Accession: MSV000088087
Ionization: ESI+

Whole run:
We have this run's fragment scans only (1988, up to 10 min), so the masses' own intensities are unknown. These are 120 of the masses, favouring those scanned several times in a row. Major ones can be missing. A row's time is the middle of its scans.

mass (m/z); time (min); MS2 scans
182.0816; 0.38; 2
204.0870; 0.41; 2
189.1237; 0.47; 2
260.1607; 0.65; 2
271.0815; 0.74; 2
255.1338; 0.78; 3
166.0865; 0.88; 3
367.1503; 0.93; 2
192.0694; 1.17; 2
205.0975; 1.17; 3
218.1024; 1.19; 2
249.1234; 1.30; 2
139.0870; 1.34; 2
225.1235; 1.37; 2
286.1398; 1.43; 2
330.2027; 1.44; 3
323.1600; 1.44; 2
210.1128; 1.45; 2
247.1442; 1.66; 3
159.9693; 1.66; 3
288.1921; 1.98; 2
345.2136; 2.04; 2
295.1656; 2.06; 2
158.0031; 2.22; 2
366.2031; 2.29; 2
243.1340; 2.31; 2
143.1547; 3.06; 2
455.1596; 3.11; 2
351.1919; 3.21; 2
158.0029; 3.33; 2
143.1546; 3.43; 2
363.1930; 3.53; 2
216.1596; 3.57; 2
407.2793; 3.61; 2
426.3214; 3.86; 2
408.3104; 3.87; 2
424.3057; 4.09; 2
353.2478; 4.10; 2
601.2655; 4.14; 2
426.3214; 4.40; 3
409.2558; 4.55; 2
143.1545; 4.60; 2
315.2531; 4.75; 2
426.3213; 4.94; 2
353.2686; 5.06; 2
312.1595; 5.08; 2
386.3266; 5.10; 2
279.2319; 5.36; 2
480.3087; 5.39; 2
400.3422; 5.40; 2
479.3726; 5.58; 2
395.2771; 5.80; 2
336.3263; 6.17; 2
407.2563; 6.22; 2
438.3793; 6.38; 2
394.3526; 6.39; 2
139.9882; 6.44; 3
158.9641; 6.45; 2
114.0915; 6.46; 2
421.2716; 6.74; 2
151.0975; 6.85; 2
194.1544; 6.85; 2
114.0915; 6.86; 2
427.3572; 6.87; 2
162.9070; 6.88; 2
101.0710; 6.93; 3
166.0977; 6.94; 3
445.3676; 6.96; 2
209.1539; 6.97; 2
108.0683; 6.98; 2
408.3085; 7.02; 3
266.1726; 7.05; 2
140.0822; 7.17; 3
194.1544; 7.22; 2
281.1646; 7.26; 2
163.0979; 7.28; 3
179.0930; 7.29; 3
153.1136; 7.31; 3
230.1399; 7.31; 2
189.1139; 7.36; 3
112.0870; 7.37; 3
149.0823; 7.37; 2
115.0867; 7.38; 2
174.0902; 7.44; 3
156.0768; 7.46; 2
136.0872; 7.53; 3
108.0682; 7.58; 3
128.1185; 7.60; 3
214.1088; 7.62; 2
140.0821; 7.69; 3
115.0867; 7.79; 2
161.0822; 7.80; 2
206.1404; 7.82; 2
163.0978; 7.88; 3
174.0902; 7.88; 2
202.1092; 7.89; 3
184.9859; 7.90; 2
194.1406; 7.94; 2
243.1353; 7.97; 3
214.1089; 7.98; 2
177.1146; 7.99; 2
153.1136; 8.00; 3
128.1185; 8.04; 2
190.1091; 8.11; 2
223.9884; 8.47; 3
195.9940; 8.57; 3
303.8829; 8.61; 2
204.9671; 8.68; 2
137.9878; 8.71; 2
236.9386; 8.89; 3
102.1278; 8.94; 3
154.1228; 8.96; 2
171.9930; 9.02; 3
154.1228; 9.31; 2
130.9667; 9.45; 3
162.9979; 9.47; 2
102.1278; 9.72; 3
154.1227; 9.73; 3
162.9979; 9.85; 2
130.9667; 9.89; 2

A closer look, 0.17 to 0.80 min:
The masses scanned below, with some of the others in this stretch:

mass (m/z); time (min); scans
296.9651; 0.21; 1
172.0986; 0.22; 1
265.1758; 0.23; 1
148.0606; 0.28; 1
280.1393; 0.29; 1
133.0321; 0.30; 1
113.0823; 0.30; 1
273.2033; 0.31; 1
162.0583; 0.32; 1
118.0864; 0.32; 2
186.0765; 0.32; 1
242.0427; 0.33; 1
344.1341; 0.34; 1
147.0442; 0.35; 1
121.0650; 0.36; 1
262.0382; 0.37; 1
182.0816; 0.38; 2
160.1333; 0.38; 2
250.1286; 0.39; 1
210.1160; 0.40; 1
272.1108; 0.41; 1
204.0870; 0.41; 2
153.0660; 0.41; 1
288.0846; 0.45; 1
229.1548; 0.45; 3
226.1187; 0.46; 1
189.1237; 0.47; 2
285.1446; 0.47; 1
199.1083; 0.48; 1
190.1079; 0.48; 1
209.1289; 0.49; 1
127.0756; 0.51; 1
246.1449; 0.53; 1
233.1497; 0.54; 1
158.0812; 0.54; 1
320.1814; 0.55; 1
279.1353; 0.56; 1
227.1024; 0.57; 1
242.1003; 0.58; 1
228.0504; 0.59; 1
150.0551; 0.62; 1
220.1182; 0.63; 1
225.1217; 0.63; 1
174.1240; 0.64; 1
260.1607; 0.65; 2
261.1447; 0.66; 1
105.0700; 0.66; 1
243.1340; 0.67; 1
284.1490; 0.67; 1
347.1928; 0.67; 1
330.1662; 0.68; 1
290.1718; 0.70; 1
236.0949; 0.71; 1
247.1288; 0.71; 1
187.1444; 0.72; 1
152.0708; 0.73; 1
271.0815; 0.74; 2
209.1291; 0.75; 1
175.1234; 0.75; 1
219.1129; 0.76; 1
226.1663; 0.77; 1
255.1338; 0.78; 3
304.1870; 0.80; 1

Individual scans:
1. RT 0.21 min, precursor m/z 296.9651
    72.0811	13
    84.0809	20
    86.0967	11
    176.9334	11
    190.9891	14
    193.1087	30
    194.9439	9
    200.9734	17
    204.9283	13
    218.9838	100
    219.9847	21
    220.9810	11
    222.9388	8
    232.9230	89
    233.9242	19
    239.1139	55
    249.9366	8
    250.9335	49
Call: Likely inorganic or metal-containing ion.

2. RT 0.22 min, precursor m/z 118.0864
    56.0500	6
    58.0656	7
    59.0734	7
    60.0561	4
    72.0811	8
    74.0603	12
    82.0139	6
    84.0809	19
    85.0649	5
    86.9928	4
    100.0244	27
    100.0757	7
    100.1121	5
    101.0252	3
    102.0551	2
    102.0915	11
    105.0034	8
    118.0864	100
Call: Ion formula C5H12NO2+; adduct and structure open.

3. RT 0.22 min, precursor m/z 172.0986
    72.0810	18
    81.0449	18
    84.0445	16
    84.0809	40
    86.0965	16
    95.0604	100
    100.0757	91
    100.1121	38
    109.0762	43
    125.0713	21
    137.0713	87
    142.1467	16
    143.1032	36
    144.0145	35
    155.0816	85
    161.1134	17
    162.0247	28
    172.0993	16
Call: Low-mass fragments fit 109.0762 C6H9N2+, 100.1121 C6H14N+, 100.0757 C5H10NO+, 95.0604 C5H7N2+, 86.0965 C5H12N+, 84.0809 C5H10N+, 84.0445 C4H6NO+, 72.0810 C4H10N+. Possible markers: 86.0965 (leucine or isoleucine immonium), 84.0809 (lysine or pipecolate immonium), 84.0445 (glutamate or glutamine fragment).

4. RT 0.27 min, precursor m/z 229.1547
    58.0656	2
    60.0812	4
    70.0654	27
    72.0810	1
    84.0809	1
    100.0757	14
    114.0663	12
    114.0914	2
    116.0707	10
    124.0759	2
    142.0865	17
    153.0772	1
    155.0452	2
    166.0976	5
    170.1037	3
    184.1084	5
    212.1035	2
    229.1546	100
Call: Ion formula C11H21N2O3+; adduct and structure open. This scan alone may not settle the call.
Annotated peaks: 229.1546 precursor; 142.0865 C7H12NO2+ (loss of C4H9NO); 124.0759 C7H10NO+; 116.0707 C5H10NO2+; 114.0914 C6H12NO+; 100.0757 C5H10NO+; 84.0809 C5H10N+; 72.0810 C4H10N+; 70.0654 C4H8N+; 60.0812 C3H10N+; 58.0656 C3H8N+

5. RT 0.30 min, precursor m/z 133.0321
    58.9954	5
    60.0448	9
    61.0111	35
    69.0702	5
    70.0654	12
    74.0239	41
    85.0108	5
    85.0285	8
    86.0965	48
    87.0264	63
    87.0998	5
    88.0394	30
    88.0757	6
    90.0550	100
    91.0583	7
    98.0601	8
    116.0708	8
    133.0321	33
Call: Neutral losses: CH2O2 to 87.0264. Low-mass fragments fit 85.0285 C4H5O2+, 69.0702 C5H9+, 60.0448 C2H6NO+.

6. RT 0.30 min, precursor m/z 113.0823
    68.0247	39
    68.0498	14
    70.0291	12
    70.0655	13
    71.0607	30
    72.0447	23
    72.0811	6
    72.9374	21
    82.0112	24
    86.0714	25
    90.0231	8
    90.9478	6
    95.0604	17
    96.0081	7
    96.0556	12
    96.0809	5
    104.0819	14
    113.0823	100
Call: Likely formula C4H8N4 ([M+H]+, ion C4H9N4+).

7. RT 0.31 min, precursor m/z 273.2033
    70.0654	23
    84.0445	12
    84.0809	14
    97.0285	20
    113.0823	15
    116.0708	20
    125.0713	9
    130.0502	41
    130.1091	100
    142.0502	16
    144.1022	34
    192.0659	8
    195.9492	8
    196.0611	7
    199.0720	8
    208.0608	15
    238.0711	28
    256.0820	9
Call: Low-mass fragments fit 113.0823 C4H9N4+, 84.0809 C5H10N+, 70.0654 C4H8N+. Possible markers: 70.0654 (proline immonium).

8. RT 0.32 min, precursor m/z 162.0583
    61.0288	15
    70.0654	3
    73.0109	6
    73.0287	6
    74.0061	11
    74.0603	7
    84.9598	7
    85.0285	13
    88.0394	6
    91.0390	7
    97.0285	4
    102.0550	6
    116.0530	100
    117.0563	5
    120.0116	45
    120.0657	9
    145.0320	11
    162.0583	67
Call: [M+H]+ of C6H11NO2S; best candidate, uncertain: S-allyl-L-cysteine, C=CCSCC(N)C(=O)O. Class: Carboxylic acids and derivatives.
Annotated peaks: 162.0583 precursor; 145.0320 C6H9O2S+ (loss of NH3); 120.0116 C3H6NO2S+ (loss of C3H6); 116.0530 C5H10NS+ (loss of CH2O2); 102.0550 C4H8NO2+ (loss of C2H4S); 97.0285 C5H5O2+; 88.0394 C3H6NO2+ (loss of C3H6S); 85.0285 C4H5O2+ (loss of C2H7NS); 74.0603 C3H8NO+ (loss of C3H4OS); 74.0061 C2H4NS+ (loss of C4H8O2); 73.0287 C3H5O2+ (loss of C3H7NS); 73.0109 C3H5S+ (loss of C3H7NO2); 61.0288 C2H5O2+
Candidates for C6H11NO2S [M+H]+, with the chance of each: 0.56 S-allyl-L-cysteine, C=CCSCC(N)C(=O)O; 0.05 6-methylthiomorpholine-3-carboxylic acid, CC1CNC(C(=O)O)CS1; 0.03 5-methylthiomorpholine-3-carboxylic acid, CC1CSCC(C(=O)O)N1; 0.36 other

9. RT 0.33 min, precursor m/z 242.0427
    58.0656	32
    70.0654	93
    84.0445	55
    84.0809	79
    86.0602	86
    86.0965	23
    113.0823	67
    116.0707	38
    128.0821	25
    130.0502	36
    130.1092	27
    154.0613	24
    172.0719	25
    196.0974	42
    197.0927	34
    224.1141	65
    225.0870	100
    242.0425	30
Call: Tentative composition C8H13KNO5+.

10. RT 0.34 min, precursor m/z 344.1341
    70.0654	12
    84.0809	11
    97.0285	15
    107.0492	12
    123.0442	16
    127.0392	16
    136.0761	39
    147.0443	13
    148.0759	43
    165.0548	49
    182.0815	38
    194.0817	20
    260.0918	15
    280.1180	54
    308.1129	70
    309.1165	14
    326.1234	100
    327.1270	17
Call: Likely formula C15H21NO8 ([M+H]+, ion C15H22NO8+). Class: Carboxylic acids and derivatives.
Annotated peaks: 326.1234 C15H20NO7+ (loss of H2O); 308.1129 C15H18NO6+ (loss of 2 H2O); 280.1180 C14H18NO5+ (loss of CH2O2 + H2O); 260.0918 C14H14NO4+; 194.0817 C10H12NO3+; 182.0815 C9H12NO3+; 165.0548 C9H9O3+; 148.0759 C9H10NO+; 147.0443 C9H7O2+; 136.0761 C8H10NO+; 127.0392 C6H7O3+; 123.0442 C7H7O2+; 107.0492 C7H7O+; 97.0285 C5H5O2+; 84.0809 C5H10N+; 70.0654 C4H8N+
Candidates for C15H21NO8 [M+H]+, with the chance of each: 0.18 N-(1-deoxy-fructopyranos-1-yl)-tyrosine betaine, O=C(O)C(Cc1ccc(O)cc1)NCC1(O)OCC(O)C(O)C1O; 0.17 N-Fructosyl tyrosine, O=C(O)C(Cc1ccc(O)cc1)NCC1(O)OC(CO)C(O)C1O; 0.03 O=C(O)C(Cc1ccc(O)cc1)NCC(=O)C(O)C(O)C(O)CO; 0.62 other

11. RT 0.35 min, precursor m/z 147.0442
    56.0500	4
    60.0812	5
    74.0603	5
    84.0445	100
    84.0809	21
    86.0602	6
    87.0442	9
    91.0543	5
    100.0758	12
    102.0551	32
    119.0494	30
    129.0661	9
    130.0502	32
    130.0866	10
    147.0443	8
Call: Neutral losses: CO to 119.0494. Low-mass fragments fit 100.0758 C5H10NO+, 91.0543 C7H7+, 86.0602 C4H8NO+, 84.0809 C5H10N+, 84.0445 C4H6NO+. Possible markers: 84.0809 (lysine or pipecolate immonium), 84.0445 (glutamate or glutamine fragment).

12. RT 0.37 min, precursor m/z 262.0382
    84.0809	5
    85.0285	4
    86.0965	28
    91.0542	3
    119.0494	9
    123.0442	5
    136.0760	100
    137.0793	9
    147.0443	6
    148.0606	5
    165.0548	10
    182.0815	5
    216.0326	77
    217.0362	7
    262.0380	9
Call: [M+H]+ of C9H11NO6S, probably tyrosine O-sulfate, NC(Cc1ccc(OS(=O)(=O)O)cc1)C(=O)O. Class: Carboxylic acids and derivatives.
Annotated peaks: 262.0380 precursor; 216.0326 C8H10NO4S+ (loss of CH2O2); 182.0815 C9H12NO3+ (*Oc1ccc(CC(N)C(=O)O)cc1); 165.0548 C9H9O3+ (loss of H3NO3S); 148.0606 C5H10NO4+; 136.0760 C8H10NO+ tyrosine immonium; 123.0442 C7H7O2+; 119.0494 C8H7O+; 85.0285 C4H5O2+; 84.0809 C5H10N+
Candidates for C9H11NO6S [M+H]+, with the chance of each: 0.73 tyrosine O-sulfate, NC(Cc1ccc(OS(=O)(=O)O)cc1)C(=O)O; 0.05 N-sulfotyrosine, O=C(O)C(Cc1ccc(O)cc1)NS(=O)(=O)O; 0.22 other

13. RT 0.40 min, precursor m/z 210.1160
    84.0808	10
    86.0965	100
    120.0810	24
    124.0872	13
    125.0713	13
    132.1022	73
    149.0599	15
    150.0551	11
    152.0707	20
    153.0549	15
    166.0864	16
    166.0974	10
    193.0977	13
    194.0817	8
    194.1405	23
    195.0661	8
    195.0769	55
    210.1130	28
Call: Low-mass fragments fit 132.1022 C6H14NO2+, 86.0965 C5H12N+. Possible markers: 86.0965 (leucine or isoleucine immonium).

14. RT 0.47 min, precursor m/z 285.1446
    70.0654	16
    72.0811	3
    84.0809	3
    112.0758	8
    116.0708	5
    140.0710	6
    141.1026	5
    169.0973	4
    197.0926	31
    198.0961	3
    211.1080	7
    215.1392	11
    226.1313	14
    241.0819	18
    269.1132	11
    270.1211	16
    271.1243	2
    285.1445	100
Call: [M+H]+ of C13H20N2O5, probably Palythene, CC=CN=C1CC(O)(CO)CC(NCC(=O)O)=C1OC. Class: Carboxylic acids and derivatives.
Annotated peaks: 285.1445 precursor; 270.1211 C12H18N2O5+•; 269.1132 C12H17N2O5+ (loss of CH4); 241.0819 C10H13N2O5+ (loss of C3H8); 226.1313 C11H18N2O3+•; 215.1392 C10H19N2O3+ (loss of C3H2O2); 211.1080 C10H15N2O3+ (loss of C3H6O2); 197.0926 C9H13N2O3+ (loss of C4H8O2); 169.0973 C8H13N2O2+; 141.1026 C7H13N2O+; 140.0710 C7H10NO2+; 116.0708 C5H10NO2+; 112.0758 C6H10NO+; 84.0809 C5H10N+; 72.0811 C4H10N+; 70.0654 C4H8N+
Candidates for C13H20N2O5 [M+H]+, with the chance of each: 0.72 Palythene, CC=CN=C1CC(O)(CO)CC(NCC(=O)O)=C1OC; 0.04 COC1=C(NCC(=O)O)CCCCCC1=NCC(=O)O; 0.24 other

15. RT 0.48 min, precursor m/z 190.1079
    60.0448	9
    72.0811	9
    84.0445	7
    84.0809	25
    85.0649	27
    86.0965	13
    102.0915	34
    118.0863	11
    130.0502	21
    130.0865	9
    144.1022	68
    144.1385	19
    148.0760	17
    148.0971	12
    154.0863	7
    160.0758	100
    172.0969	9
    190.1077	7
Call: Ion formula C8H16NO4+; adduct and structure open. Class: Carboxylic acids and derivatives.
Annotated peaks: 190.1077 precursor; 172.0969 C8H14NO3+ (loss of H2O); 154.0863 C8H12NO2+ (loss of 2 H2O); 148.0971 C6H14NO3+ (loss of C2H2O); 144.1022 C7H14NO2+ (loss of CH2O2); 130.0865 C6H12NO2+ (loss of C2H4O2); 130.0502 C5H8NO3+ (loss of C3H8O); 118.0863 C5H12NO2+ (loss of C3H4O2); 102.0915 C5H12NO+ (loss of C3H4O3); 86.0965 C5H12N+; 85.0649 C5H9O+; 84.0809 C5H10N+; 84.0445 C4H6NO+; 72.0811 C4H10N+; 60.0448 C2H6NO+

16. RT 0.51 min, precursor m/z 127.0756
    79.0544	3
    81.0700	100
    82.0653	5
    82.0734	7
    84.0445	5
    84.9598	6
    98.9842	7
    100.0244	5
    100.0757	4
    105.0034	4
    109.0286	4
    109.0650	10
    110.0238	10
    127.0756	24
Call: Likely formula C7H10O2 ([M+H]+, ion C7H11O2+).
Annotated peaks: 127.0756 precursor; 109.0650 C7H9O+ (loss of H2O); 81.0700 C6H9+ (loss of CH2O2)

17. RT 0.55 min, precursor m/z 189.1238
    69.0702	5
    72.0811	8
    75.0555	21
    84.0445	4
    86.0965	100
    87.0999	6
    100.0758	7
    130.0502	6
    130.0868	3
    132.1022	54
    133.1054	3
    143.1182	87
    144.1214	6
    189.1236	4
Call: Likely formula C8H16N2O3 ([M+H]+, ion C8H17N2O3+). Class: Carboxylic acids and derivatives.
Annotated peaks: 189.1236 precursor; 143.1182 C7H15N2O+ (loss of CH2O2); 132.1022 C6H14NO2+ (loss of C2H3NO); 130.0502 C5H8NO3+ (loss of C3H9N); 100.0758 C5H10NO+ (loss of C3H7NO2); 86.0965 C5H12N+; 75.0555 C2H7N2O+; 72.0811 C4H10N+; 69.0702 C5H9+
Candidates for C8H16N2O3 [M+H]+, with the chance of each: 0.15 Gly-Ile, CCC(C)C(NC(=O)CN)C(=O)O; 0.12 Gly-Leu, CC(C)CC(NC(=O)CN)C(=O)O; 0.73 other

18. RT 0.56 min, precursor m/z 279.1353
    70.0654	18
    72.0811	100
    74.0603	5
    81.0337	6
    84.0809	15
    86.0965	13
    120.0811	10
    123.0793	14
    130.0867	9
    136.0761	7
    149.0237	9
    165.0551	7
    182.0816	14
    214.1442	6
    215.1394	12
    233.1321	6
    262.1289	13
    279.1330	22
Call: Low-mass fragments fit 136.0761 C8H10NO+, 130.0867 C6H12NO2+, 120.0811 C8H10N+, 86.0965 C5H12N+, 84.0809 C5H10N+, 81.0337 C5H5O+, 74.0603 C3H8NO+, 72.0811 C4H10N+, 70.0654 C4H8N+. Possible markers: 84.0809 (lysine or pipecolate immonium), 70.0654 (proline immonium).

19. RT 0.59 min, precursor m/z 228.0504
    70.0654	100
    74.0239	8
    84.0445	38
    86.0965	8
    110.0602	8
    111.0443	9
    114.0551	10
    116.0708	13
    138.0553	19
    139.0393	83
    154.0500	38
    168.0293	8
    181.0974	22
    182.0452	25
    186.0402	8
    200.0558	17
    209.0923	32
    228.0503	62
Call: Tentative composition C9H10NO6+.
Annotated peaks: 228.0503 precursor; 200.0558 C8H10NO5+ (loss of CO); 186.0402 C7H8NO5+ (loss of C2H2O); 182.0452 C8H8NO4+ (loss of CH2O2); 168.0293 C7H6NO4+ (loss of C2H4O2); 154.0500 C7H8NO3+ (loss of C2H2O3); 139.0393 C7H7O3+ (loss of C2H3NO3); 138.0553 C7H8NO2+ (loss of C2H2O4); 114.0551 C5H8NO2+; 111.0443 C6H7O2+; 110.0602 C6H8NO+; 84.0445 C4H6NO+; 74.0239 C2H4NO2+

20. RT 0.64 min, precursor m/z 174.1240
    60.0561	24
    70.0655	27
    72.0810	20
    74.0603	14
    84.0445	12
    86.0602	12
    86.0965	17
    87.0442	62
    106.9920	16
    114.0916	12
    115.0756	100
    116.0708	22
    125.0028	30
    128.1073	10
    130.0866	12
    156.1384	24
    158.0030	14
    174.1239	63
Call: Tentative composition C7H16N3O2+.
Annotated peaks: 174.1239 precursor; 130.0866 C6H12NO2+ (loss of CH4N2); 116.0708 C5H10NO2+ (loss of C2H6N2); 115.0756 C6H11O2+ (loss of CH5N3); 114.0916 C6H12NO+ (loss of CH4N2O); 87.0442 C4H7O2+ (loss of C3H9N3); 86.0965 C5H12N+ (loss of C2H4N2O2); 86.0602 C4H8NO+ (loss of C3H8N2O); 84.0445 C4H6NO+ (loss of C3H10N2O); 74.0603 C3H8NO+; 72.0810 C4H10N+; 70.0655 C4H8N+

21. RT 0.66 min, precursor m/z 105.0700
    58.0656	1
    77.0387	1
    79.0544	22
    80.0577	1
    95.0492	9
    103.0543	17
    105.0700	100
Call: Ion formula C8H9+; adduct and structure open.

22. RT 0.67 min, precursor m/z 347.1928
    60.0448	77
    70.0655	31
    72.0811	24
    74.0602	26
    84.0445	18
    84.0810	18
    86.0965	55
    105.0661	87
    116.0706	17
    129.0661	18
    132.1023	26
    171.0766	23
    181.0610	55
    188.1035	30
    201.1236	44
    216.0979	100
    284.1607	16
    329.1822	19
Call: [M+H]+ of C14H26N4O6; a weak lead is Ser-Gln-Ile, CCC(C)C(NC(=O)C(CCC(N)=O)NC(=O)C(N)CO)C(=O)O or something close to it.
Annotated peaks: 329.1822 C14H25N4O5+ (loss of H2O); 284.1607 C13H22N3O4+ (loss of CH5NO2); 216.0979 C8H14N3O4+; 201.1236 C9H17N2O3+; 188.1035 C7H14N3O3+; 181.0610 C8H9N2O3+; 171.0766 C7H11N2O3+; 132.1023 C6H14NO2+; 129.0661 C5H9N2O2+; 116.0706 C5H10NO2+; 105.0661 C3H9N2O2+; 86.0965 C5H12N+; 84.0810 C5H10N+; 84.0445 C4H6NO+; 74.0602 C3H8NO+; 72.0811 C4H10N+; 70.0655 C4H8N+; 60.0448 C2H6NO+
Candidates for C14H26N4O6 [M+H]+, with the chance of each: 0.12 Ser-Gln-Ile, CCC(C)C(NC(=O)C(CCC(N)=O)NC(=O)C(N)CO)C(=O)O; 0.05 Gln-Ser-Ile, CCC(C)C(NC(=O)C(CO)NC(=O)C(N)CCC(N)=O)C(=O)O; 0.04 Ser-Gln-Leu, CC(C)CC(NC(=O)C(CCC(N)=O)NC(=O)C(N)CO)C(=O)O; 0.03 Gln-Ser-Leu, CC(C)CC(NC(=O)C(CO)NC(=O)C(N)CCC(N)=O)C(=O)O; 0.76 other

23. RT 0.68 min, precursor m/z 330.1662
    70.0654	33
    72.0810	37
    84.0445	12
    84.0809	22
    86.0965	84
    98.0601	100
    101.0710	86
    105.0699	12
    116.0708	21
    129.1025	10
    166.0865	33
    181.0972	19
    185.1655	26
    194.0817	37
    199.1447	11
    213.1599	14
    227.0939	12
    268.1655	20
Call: Appears at about the same time as scan 22, and together they fit one molecule, C14H26N4O6, as [M+H]+ there and [M+H-NH3]+ here. So this ion is probably C14H24N3O6+.
Annotated peaks: 268.1655 C13H22N3O3+ (loss of CH2O3); 213.1599 C11H21N2O2+; 199.1447 C10H19N2O2+; 194.0817 C10H12NO3+; 185.1655 C10H21N2O+; 181.0972 C9H13N2O2+; 166.0865 C9H12NO2+; 129.1025 C6H13N2O+; 116.0708 C5H10NO2+; 105.0699 C8H9+; 101.0710 C4H9N2O+; 98.0601 C5H8NO+; 86.0965 C5H12N+; 84.0809 C5H10N+; 84.0445 C4H6NO+; 72.0810 C4H10N+; 70.0654 C4H8N+

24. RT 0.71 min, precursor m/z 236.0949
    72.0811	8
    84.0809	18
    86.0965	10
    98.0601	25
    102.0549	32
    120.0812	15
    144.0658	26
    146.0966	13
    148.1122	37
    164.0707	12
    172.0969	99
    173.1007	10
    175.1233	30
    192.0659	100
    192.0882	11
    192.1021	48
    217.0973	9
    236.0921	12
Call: Low-mass fragments fit 172.0969 C8H14NO3+, 148.1122 C10H14N+, 146.0966 C10H12N+, 144.0658 C6H10NO3+, 120.0812 C8H10N+, 102.0549 C4H8NO2+, 98.0601 C5H8NO+, 86.0965 C5H12N+, 84.0809 C5H10N+, 72.0811 C4H10N+. Possible markers: 120.0812 (phenylalanine immonium), 84.0809 (lysine or pipecolate immonium).

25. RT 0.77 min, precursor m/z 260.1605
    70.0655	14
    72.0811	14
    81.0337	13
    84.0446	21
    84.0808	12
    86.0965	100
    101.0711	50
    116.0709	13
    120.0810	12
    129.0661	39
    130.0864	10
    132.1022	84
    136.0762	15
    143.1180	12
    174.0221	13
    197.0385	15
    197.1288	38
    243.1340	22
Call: Likely formula C11H21N3O4 ([M+H]+, ion C11H22N3O4+). Class: Carboxylic acids and derivatives.
Annotated peaks: 243.1340 C11H19N2O4+ (loss of NH3); 197.1288 C10H17N2O2+ (loss of CH5NO2); 143.1180 C7H15N2O+; 136.0762 C8H10NO+; 132.1022 C6H14NO2+; 130.0864 C6H12NO2+; 129.0661 C5H9N2O2+; 120.0810 C8H10N+; 116.0709 C5H10NO2+; 101.0711 C4H9N2O+; 86.0965 C5H12N+; 84.0808 C5H10N+; 84.0446 C4H6NO+; 81.0337 C5H5O+; 72.0811 C4H10N+; 70.0655 C4H8N+

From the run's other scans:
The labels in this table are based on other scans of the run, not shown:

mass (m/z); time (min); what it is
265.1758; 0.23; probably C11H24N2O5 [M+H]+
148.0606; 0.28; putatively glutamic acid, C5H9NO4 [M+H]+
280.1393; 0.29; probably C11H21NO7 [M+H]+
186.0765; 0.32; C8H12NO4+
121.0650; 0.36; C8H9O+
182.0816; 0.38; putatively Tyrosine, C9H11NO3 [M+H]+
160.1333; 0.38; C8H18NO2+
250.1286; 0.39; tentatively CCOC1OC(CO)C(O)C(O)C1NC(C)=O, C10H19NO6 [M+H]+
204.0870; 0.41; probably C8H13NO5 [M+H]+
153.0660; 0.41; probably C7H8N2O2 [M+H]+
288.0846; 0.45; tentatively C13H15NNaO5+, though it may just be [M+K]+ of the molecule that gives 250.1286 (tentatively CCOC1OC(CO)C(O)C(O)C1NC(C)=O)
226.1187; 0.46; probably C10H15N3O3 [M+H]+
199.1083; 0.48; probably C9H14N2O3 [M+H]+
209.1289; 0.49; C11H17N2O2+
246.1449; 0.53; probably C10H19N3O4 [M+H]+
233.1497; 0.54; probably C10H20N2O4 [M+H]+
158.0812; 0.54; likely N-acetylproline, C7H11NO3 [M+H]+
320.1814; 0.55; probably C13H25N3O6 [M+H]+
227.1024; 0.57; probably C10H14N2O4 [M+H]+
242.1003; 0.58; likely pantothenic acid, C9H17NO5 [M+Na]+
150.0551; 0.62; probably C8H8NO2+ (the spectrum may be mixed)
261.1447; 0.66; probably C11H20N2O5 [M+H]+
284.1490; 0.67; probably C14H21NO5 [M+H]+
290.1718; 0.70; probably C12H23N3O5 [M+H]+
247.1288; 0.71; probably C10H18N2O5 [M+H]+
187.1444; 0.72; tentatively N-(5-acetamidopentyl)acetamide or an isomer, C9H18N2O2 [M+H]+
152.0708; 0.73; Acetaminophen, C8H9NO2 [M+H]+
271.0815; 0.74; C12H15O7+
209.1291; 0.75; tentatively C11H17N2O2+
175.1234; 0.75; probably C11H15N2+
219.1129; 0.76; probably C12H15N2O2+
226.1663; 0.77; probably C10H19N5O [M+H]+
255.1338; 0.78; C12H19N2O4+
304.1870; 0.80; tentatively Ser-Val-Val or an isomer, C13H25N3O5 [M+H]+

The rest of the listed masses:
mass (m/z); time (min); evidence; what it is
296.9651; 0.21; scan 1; probably an inorganic or metal-containing ion
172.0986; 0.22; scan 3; not assigned
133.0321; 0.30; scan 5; not assigned
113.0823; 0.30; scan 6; probably C4H8N4 [M+H]+
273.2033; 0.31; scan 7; not assigned
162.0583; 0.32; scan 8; tentatively S-allyl-L-cysteine, C6H11NO2S [M+H]+
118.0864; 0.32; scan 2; probably C5H12NO2+
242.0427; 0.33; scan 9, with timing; probably [M+K]+ of the molecule that gives 204.0870 (C8H13NO5)
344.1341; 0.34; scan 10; probably C15H21NO8 [M+H]+
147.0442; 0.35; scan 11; not assigned
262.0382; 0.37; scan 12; likely tyrosine O-sulfate, C9H11NO6S [M+H]+
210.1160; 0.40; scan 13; not assigned
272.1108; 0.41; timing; probably [M+Na]+ of the molecule that gives 250.1286 (tentatively CCOC1OC(CO)C(O)C(O)C1NC(C)=O)
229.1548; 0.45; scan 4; probably C11H21N2O3+
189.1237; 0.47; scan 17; probably C8H16N2O3 [M+H]+
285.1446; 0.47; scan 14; likely Palythene, C13H20N2O5 [M+H]+
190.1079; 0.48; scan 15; C8H16NO4+
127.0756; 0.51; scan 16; probably C7H10O2 [M+H]+
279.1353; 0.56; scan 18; not assigned
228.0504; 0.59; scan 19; tentatively C9H10NO6+
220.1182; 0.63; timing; probably [M+H]+ of the molecule that gives 242.1003 (likely pantothenic acid)
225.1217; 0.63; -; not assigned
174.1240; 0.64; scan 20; tentatively C7H16N3O2+
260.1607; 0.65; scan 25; probably C11H21N3O4 [M+H]+
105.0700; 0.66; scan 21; probably C8H9+
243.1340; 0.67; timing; probably [M+H-NH3]+ of the molecule that gives 260.1607 (C11H21N3O4)
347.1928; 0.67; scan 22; tentatively Ser-Gln-Ile or an isomer, C14H26N4O6 [M+H]+
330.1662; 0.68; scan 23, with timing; probably [M+H-NH3]+ of the molecule that gives 347.1928 (tentatively Ser-Gln-Ile or an isomer)
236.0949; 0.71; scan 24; not assigned

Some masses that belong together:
- At 0.39 min, 2 masses probably come from one molecule, tentatively CCOC1OC(CO)C(O)C(O)C1NC(C)=O (C10H19NO6): 250.1286 [M+H]+ and 272.1108 [M+Na]+.
- At 0.41 min, 2 masses probably come from one molecule, C8H13NO5: 204.0870 [M+H]+ and 242.0427 [M+K]+.
- At 0.58 min, 2 masses probably come from one molecule, likely pantothenic acid (C9H17NO5): 242.1003 [M+Na]+ and 220.1182 [M+H]+.
- At 0.65 min, 2 masses probably come from one molecule, C11H21N3O4: 260.1607 [M+H]+ and 243.1340 [M+H-NH3]+.
- At 0.67 min, 2 masses probably come from one molecule, tentatively Ser-Gln-Ile or an isomer (C14H26N4O6): 347.1928 [M+H]+ and 330.1662 [M+H-NH3]+.